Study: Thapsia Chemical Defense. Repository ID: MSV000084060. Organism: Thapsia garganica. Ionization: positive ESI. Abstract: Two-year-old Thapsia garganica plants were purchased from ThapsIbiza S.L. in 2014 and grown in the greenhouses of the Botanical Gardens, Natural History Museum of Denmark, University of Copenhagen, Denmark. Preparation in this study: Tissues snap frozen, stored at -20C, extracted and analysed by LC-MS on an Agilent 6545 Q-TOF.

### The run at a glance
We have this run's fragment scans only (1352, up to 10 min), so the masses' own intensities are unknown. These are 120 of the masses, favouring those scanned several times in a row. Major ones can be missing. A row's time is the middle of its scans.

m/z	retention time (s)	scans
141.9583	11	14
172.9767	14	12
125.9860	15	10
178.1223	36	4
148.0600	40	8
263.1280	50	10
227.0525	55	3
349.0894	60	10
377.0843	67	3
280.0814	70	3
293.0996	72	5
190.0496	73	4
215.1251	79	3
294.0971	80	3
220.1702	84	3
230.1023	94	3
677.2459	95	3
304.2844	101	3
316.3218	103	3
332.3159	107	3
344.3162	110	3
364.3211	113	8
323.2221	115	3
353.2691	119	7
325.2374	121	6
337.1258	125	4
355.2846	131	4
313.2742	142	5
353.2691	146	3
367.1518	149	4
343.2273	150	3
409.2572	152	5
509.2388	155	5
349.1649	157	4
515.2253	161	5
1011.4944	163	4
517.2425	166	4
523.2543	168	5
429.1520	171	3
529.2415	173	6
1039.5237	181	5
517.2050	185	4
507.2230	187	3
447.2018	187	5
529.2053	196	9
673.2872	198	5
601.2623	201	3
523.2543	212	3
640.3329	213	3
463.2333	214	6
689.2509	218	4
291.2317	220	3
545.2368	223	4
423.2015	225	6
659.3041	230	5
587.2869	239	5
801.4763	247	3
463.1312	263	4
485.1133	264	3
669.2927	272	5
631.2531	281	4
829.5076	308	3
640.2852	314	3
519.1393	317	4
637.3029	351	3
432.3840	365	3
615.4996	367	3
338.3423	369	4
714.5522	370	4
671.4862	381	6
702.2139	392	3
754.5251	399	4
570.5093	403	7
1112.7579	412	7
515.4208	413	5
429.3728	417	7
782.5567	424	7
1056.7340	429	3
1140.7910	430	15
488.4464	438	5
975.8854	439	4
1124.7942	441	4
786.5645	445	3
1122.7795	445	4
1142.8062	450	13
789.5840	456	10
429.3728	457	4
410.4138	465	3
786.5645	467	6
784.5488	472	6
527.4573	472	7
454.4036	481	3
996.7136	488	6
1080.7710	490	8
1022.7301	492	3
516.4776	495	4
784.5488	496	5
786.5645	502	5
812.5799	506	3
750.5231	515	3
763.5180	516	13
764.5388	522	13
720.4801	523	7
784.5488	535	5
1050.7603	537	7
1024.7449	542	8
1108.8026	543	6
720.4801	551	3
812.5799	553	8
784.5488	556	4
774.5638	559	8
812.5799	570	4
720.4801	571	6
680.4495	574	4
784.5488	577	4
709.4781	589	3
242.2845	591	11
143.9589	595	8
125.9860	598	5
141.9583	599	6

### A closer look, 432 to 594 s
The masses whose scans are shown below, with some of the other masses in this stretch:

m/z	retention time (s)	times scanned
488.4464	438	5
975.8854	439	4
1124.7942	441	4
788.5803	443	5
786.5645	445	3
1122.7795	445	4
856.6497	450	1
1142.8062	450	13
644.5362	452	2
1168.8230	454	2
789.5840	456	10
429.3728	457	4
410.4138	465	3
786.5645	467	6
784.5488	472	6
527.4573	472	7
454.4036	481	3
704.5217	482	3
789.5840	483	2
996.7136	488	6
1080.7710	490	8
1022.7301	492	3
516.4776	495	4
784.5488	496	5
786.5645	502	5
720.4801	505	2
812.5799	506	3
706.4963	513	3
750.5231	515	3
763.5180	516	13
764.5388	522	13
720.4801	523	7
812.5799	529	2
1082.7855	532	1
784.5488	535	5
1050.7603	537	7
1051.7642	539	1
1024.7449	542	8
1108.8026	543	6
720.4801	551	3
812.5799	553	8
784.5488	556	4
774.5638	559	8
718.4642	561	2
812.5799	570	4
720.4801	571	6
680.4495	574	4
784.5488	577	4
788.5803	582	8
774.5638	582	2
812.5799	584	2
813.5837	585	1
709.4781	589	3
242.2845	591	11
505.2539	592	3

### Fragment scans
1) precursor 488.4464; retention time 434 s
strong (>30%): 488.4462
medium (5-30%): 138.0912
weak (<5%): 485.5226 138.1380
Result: [M+H]+ of C32H57NO2; a weak lead is N-Tetracosanoyltyramine, CCCCCCCCCCCCCCCCCCCCCCCC(=O)NCCc1ccc(O)cc1 or something close to it.
Peak formulas, by exact mass:
  138.0912: C8H12NO+
  488.4462: precursor

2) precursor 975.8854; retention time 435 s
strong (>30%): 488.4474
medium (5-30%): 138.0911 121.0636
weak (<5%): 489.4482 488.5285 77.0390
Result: Comes out with scan 1, and the two masses fit one molecule, C32H57NO2, as [M+H]+ there and [2M+H]+ here. The ion is then C64H115N2O4+.
Peak formulas, by exact mass:
  121.0636: C8H9O+
  138.0911: C8H12NO+
  488.4474: C32H58NO2+

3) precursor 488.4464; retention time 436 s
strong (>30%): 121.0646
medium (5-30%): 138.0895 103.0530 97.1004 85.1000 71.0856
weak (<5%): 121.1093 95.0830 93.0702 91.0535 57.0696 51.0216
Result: N-Tetracosanoyltyramine, C32H57NO2, [M+H]+, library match (level 2). SMILES c1cc(CCNC(=O)CCCCCCCCCCCCCCCCCCCCCCC)ccc1O Chain, branch and double-bond positions are not determined.
Peak formulas, by exact mass:
  57.0696: C4H9+
  71.0856: C5H11+
  85.1000: C6H13+
  91.0535: C7H7+
  93.0702: C7H9+
  97.1004: C7H13+
  103.0530: C8H7+
  121.0646: C8H9O+

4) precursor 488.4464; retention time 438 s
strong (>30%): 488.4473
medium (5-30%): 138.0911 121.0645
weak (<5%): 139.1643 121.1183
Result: Ion formula C32H58NO2+; adduct and structure open.
Peak formulas, by exact mass:
  121.0645: C8H9O+
  138.0911: C8H12NO+
  488.4473: precursor
Structure candidates for C32H57NO2 [M+H]+, most likely first:
  N-Tetracosanoyltyramine, CCCCCCCCCCCCCCCCCCCCCCCC(=O)NCCc1ccc(O)cc1: 0.22
  none of these: 0.78

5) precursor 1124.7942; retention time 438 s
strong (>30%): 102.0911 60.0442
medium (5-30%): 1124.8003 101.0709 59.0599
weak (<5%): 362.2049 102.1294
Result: Fragments with one fitting formula: 101.0709 C4H9N2O+, 60.0442 C2H6NO+, 59.0599 C2H7N2+.

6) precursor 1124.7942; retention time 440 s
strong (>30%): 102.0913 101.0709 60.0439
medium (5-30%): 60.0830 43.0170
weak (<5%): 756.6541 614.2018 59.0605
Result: Fragments with one fitting formula: 101.0709 C4H9N2O+, 60.0439 C2H6NO+, 43.0170 C2H3O+.

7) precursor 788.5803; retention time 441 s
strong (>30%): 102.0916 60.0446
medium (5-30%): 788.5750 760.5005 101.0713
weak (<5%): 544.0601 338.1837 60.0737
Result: Fragments with one fitting formula: 102.0916 C5H12NO+, 101.0713 C4H9N2O+, 60.0446 C2H6NO+.

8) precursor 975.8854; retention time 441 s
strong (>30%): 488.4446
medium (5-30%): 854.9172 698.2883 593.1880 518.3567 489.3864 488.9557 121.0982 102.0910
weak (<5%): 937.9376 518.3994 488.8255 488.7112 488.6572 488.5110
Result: Elutes with scan 3, and the two masses fit one molecule, C32H57NO2, as [M+H]+ there and [2M+H]+ here. So this ion is probably C64H115N2O4+.
Peak formulas, by exact mass:
  102.0910: C5H12NO+
  488.4446: C32H58NO2+

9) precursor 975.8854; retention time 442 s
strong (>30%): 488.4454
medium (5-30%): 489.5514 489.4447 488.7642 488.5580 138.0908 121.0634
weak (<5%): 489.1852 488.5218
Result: Comes out with scan 3, and together they fit one molecule, C32H57NO2, as [M+H]+ there and [2M+H]+ here. So this ion is probably C64H115N2O4+.
Peak formulas, by exact mass:
  121.0634: C8H9O+
  138.0908: C8H12NO+
  488.4454: C32H58NO2+
  489.4447: C36H57+

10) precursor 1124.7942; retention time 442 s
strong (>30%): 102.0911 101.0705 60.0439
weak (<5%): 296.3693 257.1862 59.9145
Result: Fragments with one fitting formula: 101.0705 C4H9N2O+, 60.0439 C2H6NO+.

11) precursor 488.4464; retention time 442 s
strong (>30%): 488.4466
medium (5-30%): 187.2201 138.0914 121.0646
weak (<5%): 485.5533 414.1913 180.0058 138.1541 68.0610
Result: [M+H]+ of C32H57NO2; a weak lead is N-Tetracosanoyltyramine, CCCCCCCCCCCCCCCCCCCCCCCC(=O)NCCc1ccc(O)cc1 or something close to it.
Peak formulas, by exact mass:
  121.0646: C8H9O+
  138.0914: C8H12NO+
  488.4466: precursor

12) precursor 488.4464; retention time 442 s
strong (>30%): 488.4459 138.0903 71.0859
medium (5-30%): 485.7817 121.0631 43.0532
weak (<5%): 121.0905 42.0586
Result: [M+H]+ of C32H57NO2; a weak lead is N-Tetracosanoyltyramine, CCCCCCCCCCCCCCCCCCCCCCCC(=O)NCCc1ccc(O)cc1 or something close to it. Likely class: Phenols.
Peak formulas, by exact mass:
  43.0532: C3H7+
  71.0859: C5H11+
  121.0631: C8H9O+
  138.0903: C8H12NO+
  488.4459: precursor

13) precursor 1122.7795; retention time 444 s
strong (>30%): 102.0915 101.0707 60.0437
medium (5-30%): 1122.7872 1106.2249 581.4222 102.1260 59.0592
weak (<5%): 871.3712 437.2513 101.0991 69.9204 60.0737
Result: Fragments with one fitting formula: 102.0915 C5H12NO+, 101.0707 C4H9N2O+, 60.0437 C2H6NO+, 59.0592 C2H7N2+.

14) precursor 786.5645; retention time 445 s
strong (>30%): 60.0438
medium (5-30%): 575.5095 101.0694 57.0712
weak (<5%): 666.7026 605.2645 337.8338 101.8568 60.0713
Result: Fragments with one fitting formula: 101.0694 C4H9N2O+, 60.0438 C2H6NO+.

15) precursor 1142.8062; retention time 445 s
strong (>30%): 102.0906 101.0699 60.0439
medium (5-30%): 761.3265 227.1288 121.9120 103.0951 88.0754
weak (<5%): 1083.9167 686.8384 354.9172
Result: Fragments with one fitting formula: 101.0699 C4H9N2O+, 88.0754 C4H10NO+, 60.0439 C2H6NO+.

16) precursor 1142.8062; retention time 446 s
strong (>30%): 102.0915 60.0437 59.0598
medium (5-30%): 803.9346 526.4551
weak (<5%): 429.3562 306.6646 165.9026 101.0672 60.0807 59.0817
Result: Fragments with one fitting formula: 102.0915 C5H12NO+, 60.0437 C2H6NO+, 59.0598 C2H7N2+.

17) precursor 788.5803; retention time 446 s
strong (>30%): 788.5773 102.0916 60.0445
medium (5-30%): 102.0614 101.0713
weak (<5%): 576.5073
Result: Fragments with one fitting formula: 102.0916 C5H12NO+, 101.0713 C4H9N2O+, 60.0445 C2H6NO+.

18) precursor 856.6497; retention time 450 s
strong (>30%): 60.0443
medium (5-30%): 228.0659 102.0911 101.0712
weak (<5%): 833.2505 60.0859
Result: Fragments with one fitting formula: 101.0712 C4H9N2O+, 60.0443 C2H6NO+.

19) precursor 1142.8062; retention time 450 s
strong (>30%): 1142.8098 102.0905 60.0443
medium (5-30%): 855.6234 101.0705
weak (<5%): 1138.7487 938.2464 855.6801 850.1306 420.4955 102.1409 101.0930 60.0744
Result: Fragments with one fitting formula: 101.0705 C4H9N2O+, 60.0443 C2H6NO+.

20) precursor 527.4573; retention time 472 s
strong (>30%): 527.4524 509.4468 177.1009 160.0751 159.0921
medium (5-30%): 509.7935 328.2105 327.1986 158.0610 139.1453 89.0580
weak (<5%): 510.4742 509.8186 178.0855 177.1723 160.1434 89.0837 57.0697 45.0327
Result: C34H59N2O2+; most likely C34H58N2O2 as [M+H]+. No structure assigned.
Peak formulas, by exact mass:
  159.0921: C10H11N2+
  160.0751: C10H10NO+
  177.1009: C10H13N2O+
  178.0855: C10H12NO2+
  509.4468: C34H57N2O+ (H2O lost)
  527.4524: precursor
Structure candidates for C34H58N2O2 [M+H]+, most likely first:
  N-lignoceroyl-5-hydroxytryptamide, CCCCCCCCCCCCCCCCCCCCCCCC(=O)NCCc1c[nH]c2ccc(O)cc12: 0.22
  none of these: 0.78

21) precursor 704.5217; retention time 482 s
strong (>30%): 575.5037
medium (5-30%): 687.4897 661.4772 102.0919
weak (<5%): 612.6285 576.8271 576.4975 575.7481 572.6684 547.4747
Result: Ion formula C38H75NO8P+; adduct and structure open. Likely class: Glycerophospholipids.
Peak formulas, by exact mass:
  575.5037: C37H67O4+
  661.4772: C36H70O8P+ (C2H5N lost)
  687.4897: C38H72O8P+ (NH3 lost)

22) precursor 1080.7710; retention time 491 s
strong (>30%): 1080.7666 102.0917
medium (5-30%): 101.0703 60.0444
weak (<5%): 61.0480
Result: Fragments with one fitting formula: 102.0917 C5H12NO+, 101.0703 C4H9N2O+, 60.0444 C2H6NO+.

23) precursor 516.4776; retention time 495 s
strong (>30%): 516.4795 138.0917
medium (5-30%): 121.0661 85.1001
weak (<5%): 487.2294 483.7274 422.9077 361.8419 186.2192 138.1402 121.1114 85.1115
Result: Ion formula C34H62NO2+; adduct and structure open. A better scan would help confirm this.
Peak formulas, by exact mass:
  85.1001: C6H13+
  138.0917: C8H12NO+
  516.4795: precursor
Structure candidates for C34H61NO2 [M+H]+, most likely first:
  N-[2-(4-hydroxyphenyl)ethyl]hexacosanamide, CCCCCCCCCCCCCCCCCCCCCCCCCC(=O)NCCc1ccc(O)cc1: 0.12
  none of these: 0.88

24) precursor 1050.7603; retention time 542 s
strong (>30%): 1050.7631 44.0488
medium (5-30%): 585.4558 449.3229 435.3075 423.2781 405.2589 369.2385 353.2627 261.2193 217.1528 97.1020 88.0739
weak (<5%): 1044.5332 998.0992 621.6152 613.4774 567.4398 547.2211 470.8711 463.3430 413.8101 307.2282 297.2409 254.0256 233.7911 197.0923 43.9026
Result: Fragments with one fitting formula: 97.1020 C7H13+, 44.0488 C2H6N+.

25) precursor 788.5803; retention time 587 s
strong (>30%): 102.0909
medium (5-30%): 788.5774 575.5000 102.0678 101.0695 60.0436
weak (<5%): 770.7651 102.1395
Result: Fragments with one fitting formula: 101.0695 C4H9N2O+, 60.0436 C2H6NO+.

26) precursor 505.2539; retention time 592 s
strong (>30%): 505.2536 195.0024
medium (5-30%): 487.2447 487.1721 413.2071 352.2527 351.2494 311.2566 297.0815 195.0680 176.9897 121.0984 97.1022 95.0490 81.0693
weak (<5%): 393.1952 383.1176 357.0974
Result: [M+Na]+ of LPG 16:1, C22H43O9P.
Peak formulas, by exact mass:
  81.0693: C6H9+
  95.0490: C6H7O+
  195.0024: C3H9NaO6P+
  487.2447: C22H41NaO8P+ (H2O lost)
  505.2536: precursor

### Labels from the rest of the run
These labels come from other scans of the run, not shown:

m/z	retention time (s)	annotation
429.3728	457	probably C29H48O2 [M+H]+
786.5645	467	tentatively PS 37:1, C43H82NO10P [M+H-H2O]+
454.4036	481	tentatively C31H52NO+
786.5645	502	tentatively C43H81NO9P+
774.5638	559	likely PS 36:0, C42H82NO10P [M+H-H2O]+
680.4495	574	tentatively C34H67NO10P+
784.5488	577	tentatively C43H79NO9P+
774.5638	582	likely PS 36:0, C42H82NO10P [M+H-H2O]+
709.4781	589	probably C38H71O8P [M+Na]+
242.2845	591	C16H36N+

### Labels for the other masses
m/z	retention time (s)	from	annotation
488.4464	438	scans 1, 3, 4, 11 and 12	putatively N-Tetracosanoyltyramine or an isomer, C32H57NO2 [M+H]+
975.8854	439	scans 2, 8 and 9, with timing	probably [2M+H]+ of the molecule that gives 488.4464 (putatively N-Tetracosanoyltyramine or an isomer)
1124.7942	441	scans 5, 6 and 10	no label
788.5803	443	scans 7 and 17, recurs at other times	no label (perhaps background, or a peak's tail)
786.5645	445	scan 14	no label
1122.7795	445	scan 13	no label
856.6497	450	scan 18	no label
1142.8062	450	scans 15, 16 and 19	no label
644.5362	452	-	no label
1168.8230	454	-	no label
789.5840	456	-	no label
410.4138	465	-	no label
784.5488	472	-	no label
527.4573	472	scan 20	probably C34H58N2O2 [M+H]+
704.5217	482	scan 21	C38H75NO8P+
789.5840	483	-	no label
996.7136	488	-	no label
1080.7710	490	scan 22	no label
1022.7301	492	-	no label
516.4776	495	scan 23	probably C34H62NO2+
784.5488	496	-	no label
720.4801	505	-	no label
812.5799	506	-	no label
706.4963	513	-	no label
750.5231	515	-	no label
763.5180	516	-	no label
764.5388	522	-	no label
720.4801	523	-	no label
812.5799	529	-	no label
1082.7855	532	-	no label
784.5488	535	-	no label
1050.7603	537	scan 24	no label
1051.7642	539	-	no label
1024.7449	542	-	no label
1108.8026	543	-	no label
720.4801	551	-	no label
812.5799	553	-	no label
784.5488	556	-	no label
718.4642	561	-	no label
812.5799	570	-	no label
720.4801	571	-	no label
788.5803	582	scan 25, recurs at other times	no label (perhaps background, or a peak's tail)
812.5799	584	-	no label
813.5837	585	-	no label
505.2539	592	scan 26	LPG 16:1, C22H43O9P [M+Na]+

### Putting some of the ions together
- At 438 s, 2 masses probably come from one molecule, putatively N-Tetracosanoyltyramine or an isomer (C32H57NO2): 488.4464 [M+H]+ and 975.8854 [2M+H]+.